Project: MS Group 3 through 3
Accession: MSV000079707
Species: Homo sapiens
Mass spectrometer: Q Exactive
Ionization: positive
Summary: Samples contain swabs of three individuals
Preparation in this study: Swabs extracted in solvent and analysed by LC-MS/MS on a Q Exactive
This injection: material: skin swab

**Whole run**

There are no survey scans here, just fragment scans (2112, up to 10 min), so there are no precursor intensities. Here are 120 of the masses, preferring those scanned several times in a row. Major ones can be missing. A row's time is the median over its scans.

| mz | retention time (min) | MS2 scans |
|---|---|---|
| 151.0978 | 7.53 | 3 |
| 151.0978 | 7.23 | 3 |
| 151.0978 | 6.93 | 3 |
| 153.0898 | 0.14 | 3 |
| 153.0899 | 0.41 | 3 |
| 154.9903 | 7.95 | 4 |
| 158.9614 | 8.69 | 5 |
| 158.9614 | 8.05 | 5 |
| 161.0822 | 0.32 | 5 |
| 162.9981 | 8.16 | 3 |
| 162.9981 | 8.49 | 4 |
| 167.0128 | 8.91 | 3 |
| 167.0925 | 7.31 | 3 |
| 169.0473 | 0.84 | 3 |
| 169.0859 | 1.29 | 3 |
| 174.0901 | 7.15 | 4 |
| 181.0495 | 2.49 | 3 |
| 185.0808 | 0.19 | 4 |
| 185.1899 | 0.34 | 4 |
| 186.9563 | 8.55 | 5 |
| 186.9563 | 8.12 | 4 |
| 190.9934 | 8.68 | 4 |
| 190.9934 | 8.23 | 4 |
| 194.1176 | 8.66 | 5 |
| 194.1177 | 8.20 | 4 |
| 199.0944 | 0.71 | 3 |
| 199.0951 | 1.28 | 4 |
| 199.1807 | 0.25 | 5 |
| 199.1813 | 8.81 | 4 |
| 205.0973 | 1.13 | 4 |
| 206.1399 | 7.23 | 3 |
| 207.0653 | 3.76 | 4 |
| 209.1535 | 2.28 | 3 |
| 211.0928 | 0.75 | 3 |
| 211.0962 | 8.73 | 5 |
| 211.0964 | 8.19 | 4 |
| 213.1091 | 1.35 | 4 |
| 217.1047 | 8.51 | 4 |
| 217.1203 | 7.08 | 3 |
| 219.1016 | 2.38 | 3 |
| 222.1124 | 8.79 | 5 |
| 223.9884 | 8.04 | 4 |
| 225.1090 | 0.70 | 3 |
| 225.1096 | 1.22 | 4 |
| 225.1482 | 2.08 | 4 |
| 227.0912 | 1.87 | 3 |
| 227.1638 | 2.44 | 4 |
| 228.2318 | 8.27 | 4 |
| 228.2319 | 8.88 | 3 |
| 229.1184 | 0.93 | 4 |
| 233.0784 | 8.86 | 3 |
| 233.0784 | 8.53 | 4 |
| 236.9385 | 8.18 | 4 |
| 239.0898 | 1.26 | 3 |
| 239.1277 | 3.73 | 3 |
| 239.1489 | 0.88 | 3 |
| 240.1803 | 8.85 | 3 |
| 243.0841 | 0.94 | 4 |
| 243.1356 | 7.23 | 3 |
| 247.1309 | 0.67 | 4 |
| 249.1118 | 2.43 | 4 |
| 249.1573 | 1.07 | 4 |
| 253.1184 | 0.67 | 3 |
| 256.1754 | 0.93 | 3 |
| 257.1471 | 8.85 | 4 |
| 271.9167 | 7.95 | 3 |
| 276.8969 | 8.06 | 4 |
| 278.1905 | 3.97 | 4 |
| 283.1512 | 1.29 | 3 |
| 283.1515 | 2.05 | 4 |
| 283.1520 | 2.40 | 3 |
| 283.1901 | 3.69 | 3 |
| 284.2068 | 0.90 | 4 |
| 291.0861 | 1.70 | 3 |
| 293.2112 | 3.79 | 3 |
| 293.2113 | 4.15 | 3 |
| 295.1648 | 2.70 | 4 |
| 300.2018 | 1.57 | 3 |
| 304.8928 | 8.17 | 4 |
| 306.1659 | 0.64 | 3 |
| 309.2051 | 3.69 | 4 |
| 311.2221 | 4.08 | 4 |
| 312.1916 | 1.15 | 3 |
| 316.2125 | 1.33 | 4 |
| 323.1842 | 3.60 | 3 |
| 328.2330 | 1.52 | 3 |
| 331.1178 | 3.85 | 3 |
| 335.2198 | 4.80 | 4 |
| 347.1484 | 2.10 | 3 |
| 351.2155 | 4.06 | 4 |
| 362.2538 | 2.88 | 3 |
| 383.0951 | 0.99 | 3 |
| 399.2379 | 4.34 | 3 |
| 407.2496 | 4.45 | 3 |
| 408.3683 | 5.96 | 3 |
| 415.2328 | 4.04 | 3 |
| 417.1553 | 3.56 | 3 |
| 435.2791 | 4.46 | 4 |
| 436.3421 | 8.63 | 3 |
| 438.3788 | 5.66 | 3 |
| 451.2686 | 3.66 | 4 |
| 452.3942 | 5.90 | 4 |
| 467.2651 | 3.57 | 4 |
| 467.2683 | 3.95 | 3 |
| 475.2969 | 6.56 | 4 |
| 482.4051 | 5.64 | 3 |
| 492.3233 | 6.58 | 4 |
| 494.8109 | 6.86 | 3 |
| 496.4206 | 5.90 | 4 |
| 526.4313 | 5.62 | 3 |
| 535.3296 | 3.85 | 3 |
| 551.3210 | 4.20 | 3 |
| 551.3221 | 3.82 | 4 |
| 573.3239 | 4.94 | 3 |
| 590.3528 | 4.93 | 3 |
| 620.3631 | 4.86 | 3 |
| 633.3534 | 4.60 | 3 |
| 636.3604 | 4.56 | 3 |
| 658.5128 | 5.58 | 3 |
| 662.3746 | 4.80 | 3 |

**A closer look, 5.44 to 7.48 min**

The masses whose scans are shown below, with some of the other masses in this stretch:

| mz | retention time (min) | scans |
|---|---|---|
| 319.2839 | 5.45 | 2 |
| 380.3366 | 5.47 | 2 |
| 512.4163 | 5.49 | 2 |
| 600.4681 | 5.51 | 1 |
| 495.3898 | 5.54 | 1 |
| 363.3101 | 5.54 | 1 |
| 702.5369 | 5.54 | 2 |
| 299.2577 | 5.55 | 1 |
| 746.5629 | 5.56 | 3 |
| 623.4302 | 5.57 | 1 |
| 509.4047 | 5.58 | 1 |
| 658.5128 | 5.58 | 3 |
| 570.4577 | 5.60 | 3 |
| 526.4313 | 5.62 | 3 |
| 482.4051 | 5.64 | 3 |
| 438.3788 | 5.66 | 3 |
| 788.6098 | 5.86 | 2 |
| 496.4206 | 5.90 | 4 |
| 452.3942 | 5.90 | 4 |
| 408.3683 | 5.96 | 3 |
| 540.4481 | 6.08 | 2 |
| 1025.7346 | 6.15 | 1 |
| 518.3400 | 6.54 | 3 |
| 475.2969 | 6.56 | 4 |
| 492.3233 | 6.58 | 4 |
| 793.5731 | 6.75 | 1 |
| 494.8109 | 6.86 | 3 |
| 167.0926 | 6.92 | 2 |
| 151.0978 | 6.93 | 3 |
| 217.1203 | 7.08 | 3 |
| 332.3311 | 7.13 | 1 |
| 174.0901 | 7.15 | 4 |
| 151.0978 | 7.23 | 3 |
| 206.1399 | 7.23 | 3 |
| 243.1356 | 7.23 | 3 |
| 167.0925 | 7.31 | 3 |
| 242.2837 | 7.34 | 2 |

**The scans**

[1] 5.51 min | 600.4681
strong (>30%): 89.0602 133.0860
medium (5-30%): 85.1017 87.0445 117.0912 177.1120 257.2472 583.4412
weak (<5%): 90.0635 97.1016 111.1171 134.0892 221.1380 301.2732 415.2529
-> Likely formula C30H62O10 ([M+NH4]+, ion C30H66NO10+). Class: Organooxygen compounds.
Candidates for C30H62O10 [M+NH4]+, with the chance of each: CCCCCCCCCCOCC(C)OCC(C)OCCOCCOCCOCCOCCOCCOCCO, p=0.51; Polidocanol, CCCCCCCCCCCCOCCOCCOCCOCCOCCOCCOCCOCCOCCO, p=0.03; something else, p=0.46
Assigned peaks: 583.4412 = C30H63O10+; 301.2732 = C18H37O3+; 257.2472 = C16H33O2+; 177.1120 = C8H17O4+; 133.0860 = C6H13O3+; 117.0912 = C6H13O2+; 97.1016 = C7H13+; 89.0602 = C4H9O2+; 87.0445 = C4H7O2+; 85.1017 = C6H13+

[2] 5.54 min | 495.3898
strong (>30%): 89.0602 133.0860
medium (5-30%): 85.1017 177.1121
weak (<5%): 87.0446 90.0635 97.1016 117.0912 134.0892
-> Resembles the [M+H]+ spectrum of Laureth-5 (CCCCCCCCCCCCOCCOCCOCCOCCOCCO, m/z 407.3367); the precursor differs by +C4H8O2. That gives C26H54O8 ([M+H]+). The formula is firmer than the structure.
Assigned peaks: 177.1121 = C8H17O4+; 133.0860 = C6H13O3+; 117.0912 = C6H13O2+; 97.1016 = C7H13+; 89.0602 = C4H9O2+; 87.0446 = C4H7O2+; 85.1017 = C6H13+

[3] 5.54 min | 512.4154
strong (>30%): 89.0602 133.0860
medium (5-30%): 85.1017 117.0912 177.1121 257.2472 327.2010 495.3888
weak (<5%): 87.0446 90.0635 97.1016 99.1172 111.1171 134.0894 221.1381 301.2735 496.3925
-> Appears at about the same time as scan 2, and the two masses fit one molecule, C26H54O8, as [M+H]+ there and [M+NH4]+ here. Likely Dodecylheptaglycol, CCCCCCCCCCCCOCCOCCOCCOCCOCCOCCOCCO or a close isomer (C26H54O8, [M+NH4]+). Class: Organooxygen compounds.
Assigned peaks: 495.3888 = C26H55O8+; 327.2010 = C14H31O8+; 257.2472 = C16H33O2+; 177.1121 = C8H17O4+; 133.0860 = C6H13O3+; 117.0912 = C6H13O2+; 97.1016 = C7H13+; 89.0602 = C4H9O2+; 87.0446 = C4H7O2+; 85.1017 = C6H13+

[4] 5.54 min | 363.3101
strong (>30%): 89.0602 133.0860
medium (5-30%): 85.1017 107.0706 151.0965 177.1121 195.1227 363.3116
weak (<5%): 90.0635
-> Ion formula C20H43O5+; adduct and structure open. Class: Organooxygen compounds.
Assigned peaks: 363.3116 = C20H43O5+ precursor; 195.1227 = C8H19O5+; 151.0965 = C6H15O4+; 107.0706 = C4H11O3+; 85.1017 = C6H13+

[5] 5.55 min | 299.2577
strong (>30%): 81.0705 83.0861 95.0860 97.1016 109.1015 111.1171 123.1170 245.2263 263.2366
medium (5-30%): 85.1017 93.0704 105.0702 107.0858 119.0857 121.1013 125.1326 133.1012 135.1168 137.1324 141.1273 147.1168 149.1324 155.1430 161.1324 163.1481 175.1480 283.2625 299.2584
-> Ion formula C18H35O3+; adduct and structure open.
Assigned peaks: 299.2584 = C18H35O3+ precursor; 263.2366 = C18H31O+; 245.2263 = C18H29+; 163.1481 = C12H19+; 161.1324 = C12H17+; 155.1430 = C10H19O+; 149.1324 = C11H17+; 147.1168 = C11H15+; 141.1273 = C9H17O+; 137.1324 = C10H17+; 135.1168 = C10H15+; 133.1012 = C10H13+; 125.1326 = C9H17+; 123.1170 = C9H15+; 121.1013 = C9H13+; 119.0857 = C9H11+; 111.1171 = C8H15+; 109.1015 = C8H13+; 107.0858 = C8H11+; 105.0702 = C8H9+; 97.1016 = C7H13+; 95.0860 = C7H11+; 93.0704 = C7H9+; 85.1017 = C6H13+; 83.0861 = C6H11+; 81.0705 = C6H9+

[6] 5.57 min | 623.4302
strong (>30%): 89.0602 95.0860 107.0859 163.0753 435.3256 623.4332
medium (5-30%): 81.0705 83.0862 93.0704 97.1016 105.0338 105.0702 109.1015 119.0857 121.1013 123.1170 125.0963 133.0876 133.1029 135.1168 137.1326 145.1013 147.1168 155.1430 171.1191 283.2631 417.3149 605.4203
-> Ion formula C39H59O6+; adduct and structure open.
Assigned peaks: 623.4332 = C39H59O6+ precursor; 605.4203 = C39H57O5+; 435.3256 = C30H43O2+; 417.3149 = C30H41O+; 283.2631 = C18H35O2+; 163.0753 = C10H11O2+; 155.1430 = C10H19O+; 147.1168 = C11H15+; 145.1013 = C11H13+; 137.1326 = C10H17+; 135.1168 = C10H15+; 123.1170 = C9H15+; 121.1013 = C9H13+; 119.0857 = C9H11+; 109.1015 = C8H13+; 107.0859 = C8H11+; 105.0702 = C8H9+; 105.0338 = C7H5O+; 97.1016 = C7H13+; 95.0860 = C7H11+; 93.0704 = C7H9+; 83.0862 = C6H11+; 81.0705 = C6H9+

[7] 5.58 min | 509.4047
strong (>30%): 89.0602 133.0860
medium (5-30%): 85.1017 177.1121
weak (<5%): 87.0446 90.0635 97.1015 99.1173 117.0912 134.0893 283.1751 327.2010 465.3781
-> Likely formula C27H56O8 ([M+H]+, ion C27H57O8+). Class: Organooxygen compounds.
Candidates for C27H56O8 [M+H]+, with the chance of each: CCCCCCCCCCCCCOCCOCCOCCOCCOCCOCCOCCO, p=0.13; CC(C)CCCCCCCCCCOCCOCCOCCOCCOCCOCCOCCO, p=0.09; something else, p=0.78
Assigned peaks: 465.3781 = C25H53O7+; 327.2010 = C14H31O8+; 283.1751 = C12H27O7+; 117.0912 = C6H13O2+; 87.0446 = C4H7O2+; 85.1017 = C6H13+

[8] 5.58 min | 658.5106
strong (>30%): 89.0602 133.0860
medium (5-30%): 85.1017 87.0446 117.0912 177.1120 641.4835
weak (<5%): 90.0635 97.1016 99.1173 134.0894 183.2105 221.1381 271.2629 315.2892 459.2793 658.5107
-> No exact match. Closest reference: Polidocanol, CCCCCCCCCCCCOCCOCCOCCOCCOCCOCCOCCOCCOCCO ([M+NH4]+ 600.4681), shifted by +58.0419 (+C3H6O). That gives C33H68O11 ([M+NH4]+). The formula is firmer than the structure.
Assigned peaks: 658.5107 = C33H72NO11+ precursor; 641.4835 = C33H69O11+; 315.2892 = C19H39O3+; 271.2629 = C17H35O2+; 221.1381 = C10H21O5+; 177.1120 = C8H17O4+; 133.0860 = C6H13O3+; 117.0912 = C6H13O2+; 99.1173 = C7H15+; 97.1016 = C7H13+; 89.0602 = C4H9O2+; 87.0446 = C4H7O2+; 85.1017 = C6H13+

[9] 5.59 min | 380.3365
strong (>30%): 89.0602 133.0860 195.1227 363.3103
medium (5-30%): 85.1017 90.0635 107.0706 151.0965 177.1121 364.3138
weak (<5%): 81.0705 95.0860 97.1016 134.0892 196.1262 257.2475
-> Likely 3,6,9,12-Tetraoxatetracosan-1-ol, CCCCCCCCCCCCOCCOCCOCCOCCO or a close isomer (C20H42O5, [M+NH4]+). Class: Organooxygen compounds.
Assigned peaks: 363.3103 = C20H43O5+; 195.1227 = C8H19O5+; 151.0965 = C6H15O4+; 107.0706 = C4H11O3+; 97.1016 = C7H13+; 85.1017 = C6H13+; 81.0705 = C6H9+

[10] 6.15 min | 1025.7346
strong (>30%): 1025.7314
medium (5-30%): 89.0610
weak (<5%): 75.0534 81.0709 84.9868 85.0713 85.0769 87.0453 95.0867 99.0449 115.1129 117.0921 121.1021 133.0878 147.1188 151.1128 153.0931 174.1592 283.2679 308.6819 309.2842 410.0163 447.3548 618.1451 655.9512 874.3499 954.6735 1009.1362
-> Fragments with one fitting formula: 151.1128 C10H15O+, 121.1021 C9H13+, 99.0449 C5H7O2+, 85.0769 C4H9N2+.

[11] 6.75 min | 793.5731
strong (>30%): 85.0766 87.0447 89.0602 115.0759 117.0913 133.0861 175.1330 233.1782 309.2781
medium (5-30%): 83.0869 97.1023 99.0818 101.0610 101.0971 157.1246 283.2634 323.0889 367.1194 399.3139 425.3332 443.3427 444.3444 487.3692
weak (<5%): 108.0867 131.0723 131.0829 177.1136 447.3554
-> Fragments with one fitting formula: 133.0861 C6H13O3+, 117.0913 C6H13O2+, 115.0759 C6H11O2+, 89.0602 C4H9O2+, 87.0447 C4H7O2+, 85.0766 C4H9N2+. Commonly read as 133.0861 (polyethylene glycol unit), 89.0602 (polyethylene glycol unit), though other structures fit.

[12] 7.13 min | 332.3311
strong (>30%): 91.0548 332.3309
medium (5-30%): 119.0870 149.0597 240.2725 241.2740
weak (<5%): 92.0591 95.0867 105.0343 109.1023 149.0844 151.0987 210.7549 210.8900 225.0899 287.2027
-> Ion formula probably C23H42N+. This spectrum alone may not be enough to confirm it.

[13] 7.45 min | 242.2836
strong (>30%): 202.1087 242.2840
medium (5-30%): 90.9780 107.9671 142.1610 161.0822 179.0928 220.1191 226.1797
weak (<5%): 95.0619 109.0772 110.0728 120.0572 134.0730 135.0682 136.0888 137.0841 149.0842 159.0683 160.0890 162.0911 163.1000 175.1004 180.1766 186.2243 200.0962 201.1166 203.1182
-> Ion formula probably C16H36N+. Much of the strong signal is not assigned to this ion.

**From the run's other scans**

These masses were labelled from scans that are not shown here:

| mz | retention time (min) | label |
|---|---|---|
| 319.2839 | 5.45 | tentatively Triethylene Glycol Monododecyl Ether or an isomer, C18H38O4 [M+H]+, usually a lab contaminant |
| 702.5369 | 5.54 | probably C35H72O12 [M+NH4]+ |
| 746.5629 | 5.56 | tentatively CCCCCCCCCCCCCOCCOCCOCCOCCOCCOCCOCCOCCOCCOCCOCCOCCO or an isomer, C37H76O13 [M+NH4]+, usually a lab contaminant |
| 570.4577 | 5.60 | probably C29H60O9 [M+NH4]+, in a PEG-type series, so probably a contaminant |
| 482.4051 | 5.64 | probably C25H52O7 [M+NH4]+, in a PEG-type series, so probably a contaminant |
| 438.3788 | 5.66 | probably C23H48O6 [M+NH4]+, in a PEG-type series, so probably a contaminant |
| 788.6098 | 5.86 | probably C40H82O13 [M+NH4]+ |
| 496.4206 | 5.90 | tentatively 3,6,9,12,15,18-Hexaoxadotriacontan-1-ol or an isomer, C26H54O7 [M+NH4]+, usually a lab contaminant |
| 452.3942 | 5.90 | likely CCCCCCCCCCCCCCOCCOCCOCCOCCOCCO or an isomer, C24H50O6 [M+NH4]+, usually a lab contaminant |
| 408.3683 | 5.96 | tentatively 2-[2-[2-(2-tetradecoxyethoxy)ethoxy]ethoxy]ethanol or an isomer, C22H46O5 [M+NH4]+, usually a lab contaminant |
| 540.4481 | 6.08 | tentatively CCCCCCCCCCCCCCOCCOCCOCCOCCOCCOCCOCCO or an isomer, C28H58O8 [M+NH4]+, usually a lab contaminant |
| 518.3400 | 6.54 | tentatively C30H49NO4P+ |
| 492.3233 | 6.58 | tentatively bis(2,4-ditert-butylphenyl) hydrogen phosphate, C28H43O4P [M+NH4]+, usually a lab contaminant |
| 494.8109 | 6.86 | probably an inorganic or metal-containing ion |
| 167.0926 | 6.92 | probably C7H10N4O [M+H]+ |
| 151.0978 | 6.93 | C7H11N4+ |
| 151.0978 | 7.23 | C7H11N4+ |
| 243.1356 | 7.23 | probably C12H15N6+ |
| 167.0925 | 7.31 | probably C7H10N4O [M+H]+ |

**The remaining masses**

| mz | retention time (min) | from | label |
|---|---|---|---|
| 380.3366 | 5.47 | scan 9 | likely 3,6,9,12-Tetraoxatetracosan-1-ol or an isomer, C20H42O5 [M+NH4]+, usually a lab contaminant |
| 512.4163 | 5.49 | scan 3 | likely Dodecylheptaglycol or an isomer, C26H54O8 [M+NH4]+, usually a lab contaminant |
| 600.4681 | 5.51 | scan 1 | probably C30H62O10 [M+NH4]+, in a PEG-type series, so probably a contaminant |
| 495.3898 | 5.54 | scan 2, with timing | probably [M+H]+ of the molecule that gives 512.4163 (likely Dodecylheptaglycol or an isomer), usually a lab contaminant |
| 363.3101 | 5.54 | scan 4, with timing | probably [M+H]+ of the molecule that gives 380.3366 (likely 3,6,9,12-Tetraoxatetracosan-1-ol or an isomer), usually a lab contaminant |
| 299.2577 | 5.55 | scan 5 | C18H35O3+ |
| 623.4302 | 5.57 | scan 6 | C39H59O6+ |
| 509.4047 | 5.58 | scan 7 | probably C27H56O8 [M+H]+, in a PEG-type series, so probably a contaminant |
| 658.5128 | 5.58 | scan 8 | probably C33H68O11 [M+NH4]+ |
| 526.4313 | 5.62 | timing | probably [M+NH4]+ of the molecule that gives 509.4047 (C27H56O8), in a PEG-type series, so probably a contaminant |
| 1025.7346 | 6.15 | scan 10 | unassigned |
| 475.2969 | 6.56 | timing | probably [M+H]+ of the molecule that gives 492.3233 (C28H43O4P), usually a lab contaminant |
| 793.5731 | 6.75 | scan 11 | unassigned |
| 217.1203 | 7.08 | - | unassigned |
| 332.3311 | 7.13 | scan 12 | tentatively C23H42N+ |
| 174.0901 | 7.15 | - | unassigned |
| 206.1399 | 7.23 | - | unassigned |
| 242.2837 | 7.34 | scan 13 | tentatively C16H36N+ (the spectrum may be mixed) |

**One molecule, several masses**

- At 5.47 min, 2 masses probably come from one molecule, likely 3,6,9,12-Tetraoxatetracosan-1-ol or an isomer (C20H42O5), usually a lab contaminant: 380.3366 [M+NH4]+ and 363.3101 [M+H]+.
- At 5.49 min, 2 masses probably come from one molecule, likely Dodecylheptaglycol or an isomer (C26H54O8), usually a lab contaminant: 512.4163 [M+NH4]+ and 495.3898 [M+H]+.
- At 5.58 min, 2 masses probably come from one molecule, C27H56O8, in a PEG-type series, so probably a contaminant: 509.4047 [M+H]+ and 526.4313 [M+NH4]+.
- At 6.58 min, 2 masses probably come from one molecule, tentatively bis(2,4-ditert-butylphenyl) hydrogen phosphate (C28H43O4P), usually a lab contaminant: 492.3233 [M+NH4]+ and 475.2969 [M+H]+.